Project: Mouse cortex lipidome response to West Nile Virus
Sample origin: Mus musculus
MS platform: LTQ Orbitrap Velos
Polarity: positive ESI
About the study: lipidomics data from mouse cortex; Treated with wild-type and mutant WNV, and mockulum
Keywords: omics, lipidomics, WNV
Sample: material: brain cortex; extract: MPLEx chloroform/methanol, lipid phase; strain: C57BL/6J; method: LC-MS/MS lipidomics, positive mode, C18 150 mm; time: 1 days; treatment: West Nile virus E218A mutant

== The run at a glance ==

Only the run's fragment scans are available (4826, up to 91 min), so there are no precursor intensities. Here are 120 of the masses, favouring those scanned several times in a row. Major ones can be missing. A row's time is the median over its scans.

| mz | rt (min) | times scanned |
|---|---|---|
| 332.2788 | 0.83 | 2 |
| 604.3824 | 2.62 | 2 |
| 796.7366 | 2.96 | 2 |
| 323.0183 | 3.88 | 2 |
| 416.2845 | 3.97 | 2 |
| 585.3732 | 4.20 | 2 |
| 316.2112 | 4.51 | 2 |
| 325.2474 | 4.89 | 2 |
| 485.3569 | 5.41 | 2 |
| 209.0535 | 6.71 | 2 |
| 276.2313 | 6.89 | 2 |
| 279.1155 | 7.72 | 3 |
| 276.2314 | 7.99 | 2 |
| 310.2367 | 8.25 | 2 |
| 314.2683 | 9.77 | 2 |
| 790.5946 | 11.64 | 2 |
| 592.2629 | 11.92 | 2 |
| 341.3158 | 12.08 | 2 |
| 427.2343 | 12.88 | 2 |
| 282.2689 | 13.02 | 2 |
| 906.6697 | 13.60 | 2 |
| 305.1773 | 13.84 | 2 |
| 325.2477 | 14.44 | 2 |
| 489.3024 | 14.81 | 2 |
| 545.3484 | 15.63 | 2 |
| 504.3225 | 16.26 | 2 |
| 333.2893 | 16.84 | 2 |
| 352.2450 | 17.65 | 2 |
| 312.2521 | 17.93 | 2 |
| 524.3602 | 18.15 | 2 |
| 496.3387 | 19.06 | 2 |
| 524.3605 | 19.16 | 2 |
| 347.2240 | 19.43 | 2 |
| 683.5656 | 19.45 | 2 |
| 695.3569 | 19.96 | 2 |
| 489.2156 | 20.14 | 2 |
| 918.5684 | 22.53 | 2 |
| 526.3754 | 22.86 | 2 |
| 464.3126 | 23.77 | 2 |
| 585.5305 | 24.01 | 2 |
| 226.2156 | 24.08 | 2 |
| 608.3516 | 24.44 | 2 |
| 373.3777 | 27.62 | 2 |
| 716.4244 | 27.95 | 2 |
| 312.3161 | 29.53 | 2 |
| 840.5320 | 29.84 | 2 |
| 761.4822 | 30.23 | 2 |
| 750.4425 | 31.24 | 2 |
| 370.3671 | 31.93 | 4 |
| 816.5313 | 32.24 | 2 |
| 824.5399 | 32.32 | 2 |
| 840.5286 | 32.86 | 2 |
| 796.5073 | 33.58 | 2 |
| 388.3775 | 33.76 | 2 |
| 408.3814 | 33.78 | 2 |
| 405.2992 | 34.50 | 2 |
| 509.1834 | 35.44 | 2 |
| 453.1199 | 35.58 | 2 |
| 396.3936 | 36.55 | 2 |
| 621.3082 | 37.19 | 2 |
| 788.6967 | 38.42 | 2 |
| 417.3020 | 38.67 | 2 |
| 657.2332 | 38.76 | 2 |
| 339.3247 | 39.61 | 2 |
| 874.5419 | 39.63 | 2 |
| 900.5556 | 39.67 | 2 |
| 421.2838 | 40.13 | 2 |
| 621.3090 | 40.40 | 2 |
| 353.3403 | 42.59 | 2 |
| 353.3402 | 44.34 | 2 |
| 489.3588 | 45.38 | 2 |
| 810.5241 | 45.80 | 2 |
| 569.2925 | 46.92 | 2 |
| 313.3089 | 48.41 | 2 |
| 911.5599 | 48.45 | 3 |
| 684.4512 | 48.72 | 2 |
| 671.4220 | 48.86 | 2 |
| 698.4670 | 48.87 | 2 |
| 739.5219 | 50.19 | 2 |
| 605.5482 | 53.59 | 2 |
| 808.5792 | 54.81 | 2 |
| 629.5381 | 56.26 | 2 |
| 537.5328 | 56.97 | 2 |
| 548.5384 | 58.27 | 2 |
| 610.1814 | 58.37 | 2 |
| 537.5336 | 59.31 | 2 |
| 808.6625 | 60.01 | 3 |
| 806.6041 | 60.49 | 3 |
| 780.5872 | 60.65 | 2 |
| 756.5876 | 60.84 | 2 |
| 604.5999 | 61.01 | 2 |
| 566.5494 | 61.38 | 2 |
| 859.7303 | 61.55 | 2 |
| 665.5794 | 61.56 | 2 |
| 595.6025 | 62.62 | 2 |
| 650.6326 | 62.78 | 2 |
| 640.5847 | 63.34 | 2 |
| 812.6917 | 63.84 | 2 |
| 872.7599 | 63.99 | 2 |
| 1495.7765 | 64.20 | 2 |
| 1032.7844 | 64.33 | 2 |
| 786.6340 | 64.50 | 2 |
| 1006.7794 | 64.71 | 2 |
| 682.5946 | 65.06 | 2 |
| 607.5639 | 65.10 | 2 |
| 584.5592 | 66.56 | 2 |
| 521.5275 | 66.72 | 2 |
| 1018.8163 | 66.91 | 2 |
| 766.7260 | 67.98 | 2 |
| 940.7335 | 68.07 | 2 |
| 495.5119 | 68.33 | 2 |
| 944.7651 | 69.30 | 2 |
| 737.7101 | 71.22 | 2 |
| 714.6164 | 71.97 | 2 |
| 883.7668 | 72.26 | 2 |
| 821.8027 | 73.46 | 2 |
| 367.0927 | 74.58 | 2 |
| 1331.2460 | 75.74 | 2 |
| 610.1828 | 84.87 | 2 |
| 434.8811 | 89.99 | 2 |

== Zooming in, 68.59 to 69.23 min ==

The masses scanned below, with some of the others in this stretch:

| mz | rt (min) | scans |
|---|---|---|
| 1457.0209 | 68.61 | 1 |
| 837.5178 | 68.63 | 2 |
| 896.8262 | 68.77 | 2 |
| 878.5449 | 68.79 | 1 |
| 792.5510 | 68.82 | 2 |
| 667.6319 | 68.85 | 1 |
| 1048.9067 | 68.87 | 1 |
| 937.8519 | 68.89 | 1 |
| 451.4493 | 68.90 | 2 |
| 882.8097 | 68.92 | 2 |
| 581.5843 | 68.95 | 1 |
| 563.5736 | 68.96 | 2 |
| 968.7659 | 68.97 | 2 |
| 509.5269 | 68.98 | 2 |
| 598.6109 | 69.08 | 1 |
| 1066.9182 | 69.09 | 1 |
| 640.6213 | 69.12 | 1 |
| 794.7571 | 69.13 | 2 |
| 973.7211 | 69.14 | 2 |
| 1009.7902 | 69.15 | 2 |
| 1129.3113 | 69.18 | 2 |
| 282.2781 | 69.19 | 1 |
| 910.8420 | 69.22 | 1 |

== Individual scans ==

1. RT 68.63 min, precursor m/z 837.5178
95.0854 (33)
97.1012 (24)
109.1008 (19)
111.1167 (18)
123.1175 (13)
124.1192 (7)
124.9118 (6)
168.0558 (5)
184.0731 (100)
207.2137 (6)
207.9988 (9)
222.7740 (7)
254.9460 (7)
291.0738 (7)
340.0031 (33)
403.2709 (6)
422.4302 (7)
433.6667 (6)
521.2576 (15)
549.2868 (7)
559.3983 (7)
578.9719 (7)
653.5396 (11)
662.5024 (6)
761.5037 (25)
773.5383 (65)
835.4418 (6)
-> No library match. No confident formula. Low-mass fragments fit 111.1167 C8H15+, 109.1008 C8H13+, 97.1012 C7H13+, 95.0854 C7H11+.

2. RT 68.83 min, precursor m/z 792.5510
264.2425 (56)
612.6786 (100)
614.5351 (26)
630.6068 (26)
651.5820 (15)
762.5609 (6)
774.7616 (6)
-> Ion formula probably C45H79NO8P+.

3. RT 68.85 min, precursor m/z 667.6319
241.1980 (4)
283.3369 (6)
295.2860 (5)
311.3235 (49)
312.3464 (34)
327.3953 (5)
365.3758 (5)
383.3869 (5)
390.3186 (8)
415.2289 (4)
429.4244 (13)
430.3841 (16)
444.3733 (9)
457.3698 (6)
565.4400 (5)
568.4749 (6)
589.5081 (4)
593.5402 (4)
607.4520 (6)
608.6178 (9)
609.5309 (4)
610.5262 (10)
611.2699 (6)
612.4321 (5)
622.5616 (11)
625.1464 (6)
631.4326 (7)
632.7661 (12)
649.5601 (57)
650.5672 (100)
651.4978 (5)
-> The ion is C41H83N2O4+. This scan alone may not settle the call. Some main peaks are unassigned, so the spectrum may be mixed.

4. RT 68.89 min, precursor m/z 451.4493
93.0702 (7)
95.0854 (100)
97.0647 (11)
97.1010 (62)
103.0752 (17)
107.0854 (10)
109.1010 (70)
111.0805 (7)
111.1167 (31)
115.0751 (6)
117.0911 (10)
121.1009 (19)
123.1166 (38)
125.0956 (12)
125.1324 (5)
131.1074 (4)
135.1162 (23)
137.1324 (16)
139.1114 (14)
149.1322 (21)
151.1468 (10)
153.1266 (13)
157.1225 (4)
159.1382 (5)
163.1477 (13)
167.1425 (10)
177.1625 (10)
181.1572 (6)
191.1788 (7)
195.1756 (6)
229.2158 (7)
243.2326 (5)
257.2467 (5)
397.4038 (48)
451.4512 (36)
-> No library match. Ranked ion formulas (unconfirmed): C30H59O2+ 0.88. Assuming C30H59O2+: assigned product ions: 397.4038 C26H53O2+, 123.1166 C9H15+, 111.1167 C8H15+, 109.1010 C8H13+, 97.1010 C7H13+, 95.0854 C7H11+.

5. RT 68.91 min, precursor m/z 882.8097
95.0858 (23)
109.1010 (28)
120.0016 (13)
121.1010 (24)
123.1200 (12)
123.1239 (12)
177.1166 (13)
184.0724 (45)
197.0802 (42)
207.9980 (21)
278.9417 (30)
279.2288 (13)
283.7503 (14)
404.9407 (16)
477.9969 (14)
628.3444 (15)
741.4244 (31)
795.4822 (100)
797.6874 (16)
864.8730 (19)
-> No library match. No confident formula. Low-mass fragments fit 121.1010 C9H13+, 109.1010 C8H13+, 95.0858 C7H11+.

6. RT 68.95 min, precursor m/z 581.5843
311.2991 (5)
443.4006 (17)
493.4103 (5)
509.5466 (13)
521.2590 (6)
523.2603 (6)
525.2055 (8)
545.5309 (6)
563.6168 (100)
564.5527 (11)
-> Ion formula probably C38H77O3+. This scan alone may not settle the call.

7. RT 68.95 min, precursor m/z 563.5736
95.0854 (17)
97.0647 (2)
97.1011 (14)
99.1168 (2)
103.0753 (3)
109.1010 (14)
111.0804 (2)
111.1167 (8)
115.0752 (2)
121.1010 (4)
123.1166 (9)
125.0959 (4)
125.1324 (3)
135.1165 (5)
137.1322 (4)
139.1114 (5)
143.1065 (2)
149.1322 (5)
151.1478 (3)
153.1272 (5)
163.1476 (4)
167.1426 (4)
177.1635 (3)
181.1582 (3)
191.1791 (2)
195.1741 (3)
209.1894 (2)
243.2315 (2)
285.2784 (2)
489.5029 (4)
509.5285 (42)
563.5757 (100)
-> Ion formula probably C38H75O2+. This ion alone may not settle the call.

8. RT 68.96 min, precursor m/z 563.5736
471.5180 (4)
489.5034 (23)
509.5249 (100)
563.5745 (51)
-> Ion formula probably C38H75O2+. This ion alone may not settle the call.

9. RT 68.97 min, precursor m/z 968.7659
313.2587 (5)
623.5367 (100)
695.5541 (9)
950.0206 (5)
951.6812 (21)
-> Ion formula probably C63H102NO6+.

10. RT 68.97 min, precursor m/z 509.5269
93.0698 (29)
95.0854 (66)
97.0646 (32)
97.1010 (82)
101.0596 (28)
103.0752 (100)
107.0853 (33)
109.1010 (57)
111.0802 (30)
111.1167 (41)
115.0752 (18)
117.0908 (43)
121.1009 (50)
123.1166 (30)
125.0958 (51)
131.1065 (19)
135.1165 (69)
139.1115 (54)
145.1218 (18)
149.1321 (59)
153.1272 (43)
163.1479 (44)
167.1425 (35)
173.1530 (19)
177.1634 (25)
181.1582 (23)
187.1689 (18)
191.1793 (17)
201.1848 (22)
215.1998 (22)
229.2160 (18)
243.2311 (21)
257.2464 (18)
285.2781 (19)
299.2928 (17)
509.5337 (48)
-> Assigned ions: 135.1165 C10H15+, 103.0752 C5H11O2+, 97.1010 C7H13+. [M+H]+ of C34H68O2; a weak lead is Methyl Tritriacontanoate, CCCCCCCCCCCCCCCCCCCCCCCCCCCCCCCCC(=O)OC or something close to it. Likely class: Fatty Acyls.
Candidates for C34H68O2 [M+H]+, with the chance of each:
- Methyl Tritriacontanoate, CCCCCCCCCCCCCCCCCCCCCCCCCCCCCCCCC(=O)OC: 0.14
- decyl tetracosanoate, CCCCCCCCCCCCCCCCCCCCCCCC(=O)OCCCCCCCCCC: 0.08
- octyl hexacosanoate, CCCCCCCCCCCCCCCCCCCCCCCCCC(=O)OCCCCCCCC: 0.06
- other: 0.72

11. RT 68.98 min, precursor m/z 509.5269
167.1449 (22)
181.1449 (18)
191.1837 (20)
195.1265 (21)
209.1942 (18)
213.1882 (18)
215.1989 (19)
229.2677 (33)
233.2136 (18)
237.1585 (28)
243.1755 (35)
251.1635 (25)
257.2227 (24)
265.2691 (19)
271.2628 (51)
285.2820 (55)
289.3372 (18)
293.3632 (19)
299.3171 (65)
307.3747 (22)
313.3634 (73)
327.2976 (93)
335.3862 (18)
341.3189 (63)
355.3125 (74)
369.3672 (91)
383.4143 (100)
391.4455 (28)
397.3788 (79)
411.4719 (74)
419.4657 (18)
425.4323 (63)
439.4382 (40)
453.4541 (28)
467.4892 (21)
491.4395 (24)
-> Ion formula probably C34H69O2+. This scan alone may not settle the call. Some main peaks are unassigned, so the spectrum may be mixed.

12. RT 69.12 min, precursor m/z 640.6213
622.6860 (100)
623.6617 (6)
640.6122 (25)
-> Ion formula probably C40H82NO4+. This scan alone may not settle the call. Some main peaks are unassigned, so the spectrum may be mixed.

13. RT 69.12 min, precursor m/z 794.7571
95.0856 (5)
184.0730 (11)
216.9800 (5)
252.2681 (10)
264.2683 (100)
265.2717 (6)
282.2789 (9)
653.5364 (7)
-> Ion formula probably C50H100NO5+. This scan alone may not settle the call.

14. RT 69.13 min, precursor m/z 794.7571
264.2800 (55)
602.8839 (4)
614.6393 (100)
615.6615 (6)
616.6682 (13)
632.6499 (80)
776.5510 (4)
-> Ion formula probably C50H100NO5+. This scan alone may not settle the call.

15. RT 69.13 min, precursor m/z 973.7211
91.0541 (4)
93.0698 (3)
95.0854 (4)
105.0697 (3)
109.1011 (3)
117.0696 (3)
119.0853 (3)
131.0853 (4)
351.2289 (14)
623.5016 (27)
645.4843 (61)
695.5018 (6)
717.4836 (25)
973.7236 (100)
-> Ion formula probably C63H98NaO6+.

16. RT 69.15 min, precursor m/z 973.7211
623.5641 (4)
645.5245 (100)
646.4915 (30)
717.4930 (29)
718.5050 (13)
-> Ion formula probably C63H98NaO6+.

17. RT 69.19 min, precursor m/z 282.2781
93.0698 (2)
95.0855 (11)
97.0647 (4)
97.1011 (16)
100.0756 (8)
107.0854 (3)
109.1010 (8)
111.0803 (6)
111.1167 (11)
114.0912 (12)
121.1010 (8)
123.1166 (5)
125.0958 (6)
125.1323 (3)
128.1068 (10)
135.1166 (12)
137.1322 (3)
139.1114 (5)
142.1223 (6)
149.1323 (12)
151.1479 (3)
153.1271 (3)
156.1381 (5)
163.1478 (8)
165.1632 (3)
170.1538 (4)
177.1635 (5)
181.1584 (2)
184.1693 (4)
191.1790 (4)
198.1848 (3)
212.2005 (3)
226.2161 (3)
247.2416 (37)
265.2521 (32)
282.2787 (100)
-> A weak lead: FA 18:1 amide, C18H35NO, [M+H]+.

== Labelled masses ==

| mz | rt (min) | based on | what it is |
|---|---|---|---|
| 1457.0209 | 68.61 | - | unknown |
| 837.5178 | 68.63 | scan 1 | unknown |
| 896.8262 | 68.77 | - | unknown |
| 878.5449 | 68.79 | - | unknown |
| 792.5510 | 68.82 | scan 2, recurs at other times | tentatively C45H79NO8P+ (perhaps background, or a peak's tail) |
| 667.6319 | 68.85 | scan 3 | probably C41H83N2O4+ (the spectrum may be mixed) |
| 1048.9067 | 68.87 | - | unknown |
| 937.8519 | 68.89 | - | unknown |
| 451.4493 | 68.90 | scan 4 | unknown |
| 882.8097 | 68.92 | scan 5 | unknown |
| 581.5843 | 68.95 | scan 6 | tentatively C38H77O3+ |
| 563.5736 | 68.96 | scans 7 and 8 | tentatively C38H75O2+ |
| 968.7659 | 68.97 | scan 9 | tentatively C63H102NO6+ |
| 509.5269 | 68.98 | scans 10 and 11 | tentatively Methyl Tritriacontanoate or an isomer, C34H68O2 [M+H]+ |
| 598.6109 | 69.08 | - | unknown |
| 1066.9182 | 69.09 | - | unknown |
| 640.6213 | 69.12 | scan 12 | tentatively C40H82NO4+ (the spectrum may be mixed) |
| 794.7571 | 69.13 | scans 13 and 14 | tentatively C50H100NO5+ |
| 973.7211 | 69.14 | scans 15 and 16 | tentatively C63H98NaO6+ |
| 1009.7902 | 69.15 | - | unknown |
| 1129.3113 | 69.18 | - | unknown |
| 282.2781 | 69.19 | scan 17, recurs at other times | tentatively FA 18:1 amide, C18H35NO [M+H]+, usually a lab contaminant (perhaps background, or a peak's tail) |
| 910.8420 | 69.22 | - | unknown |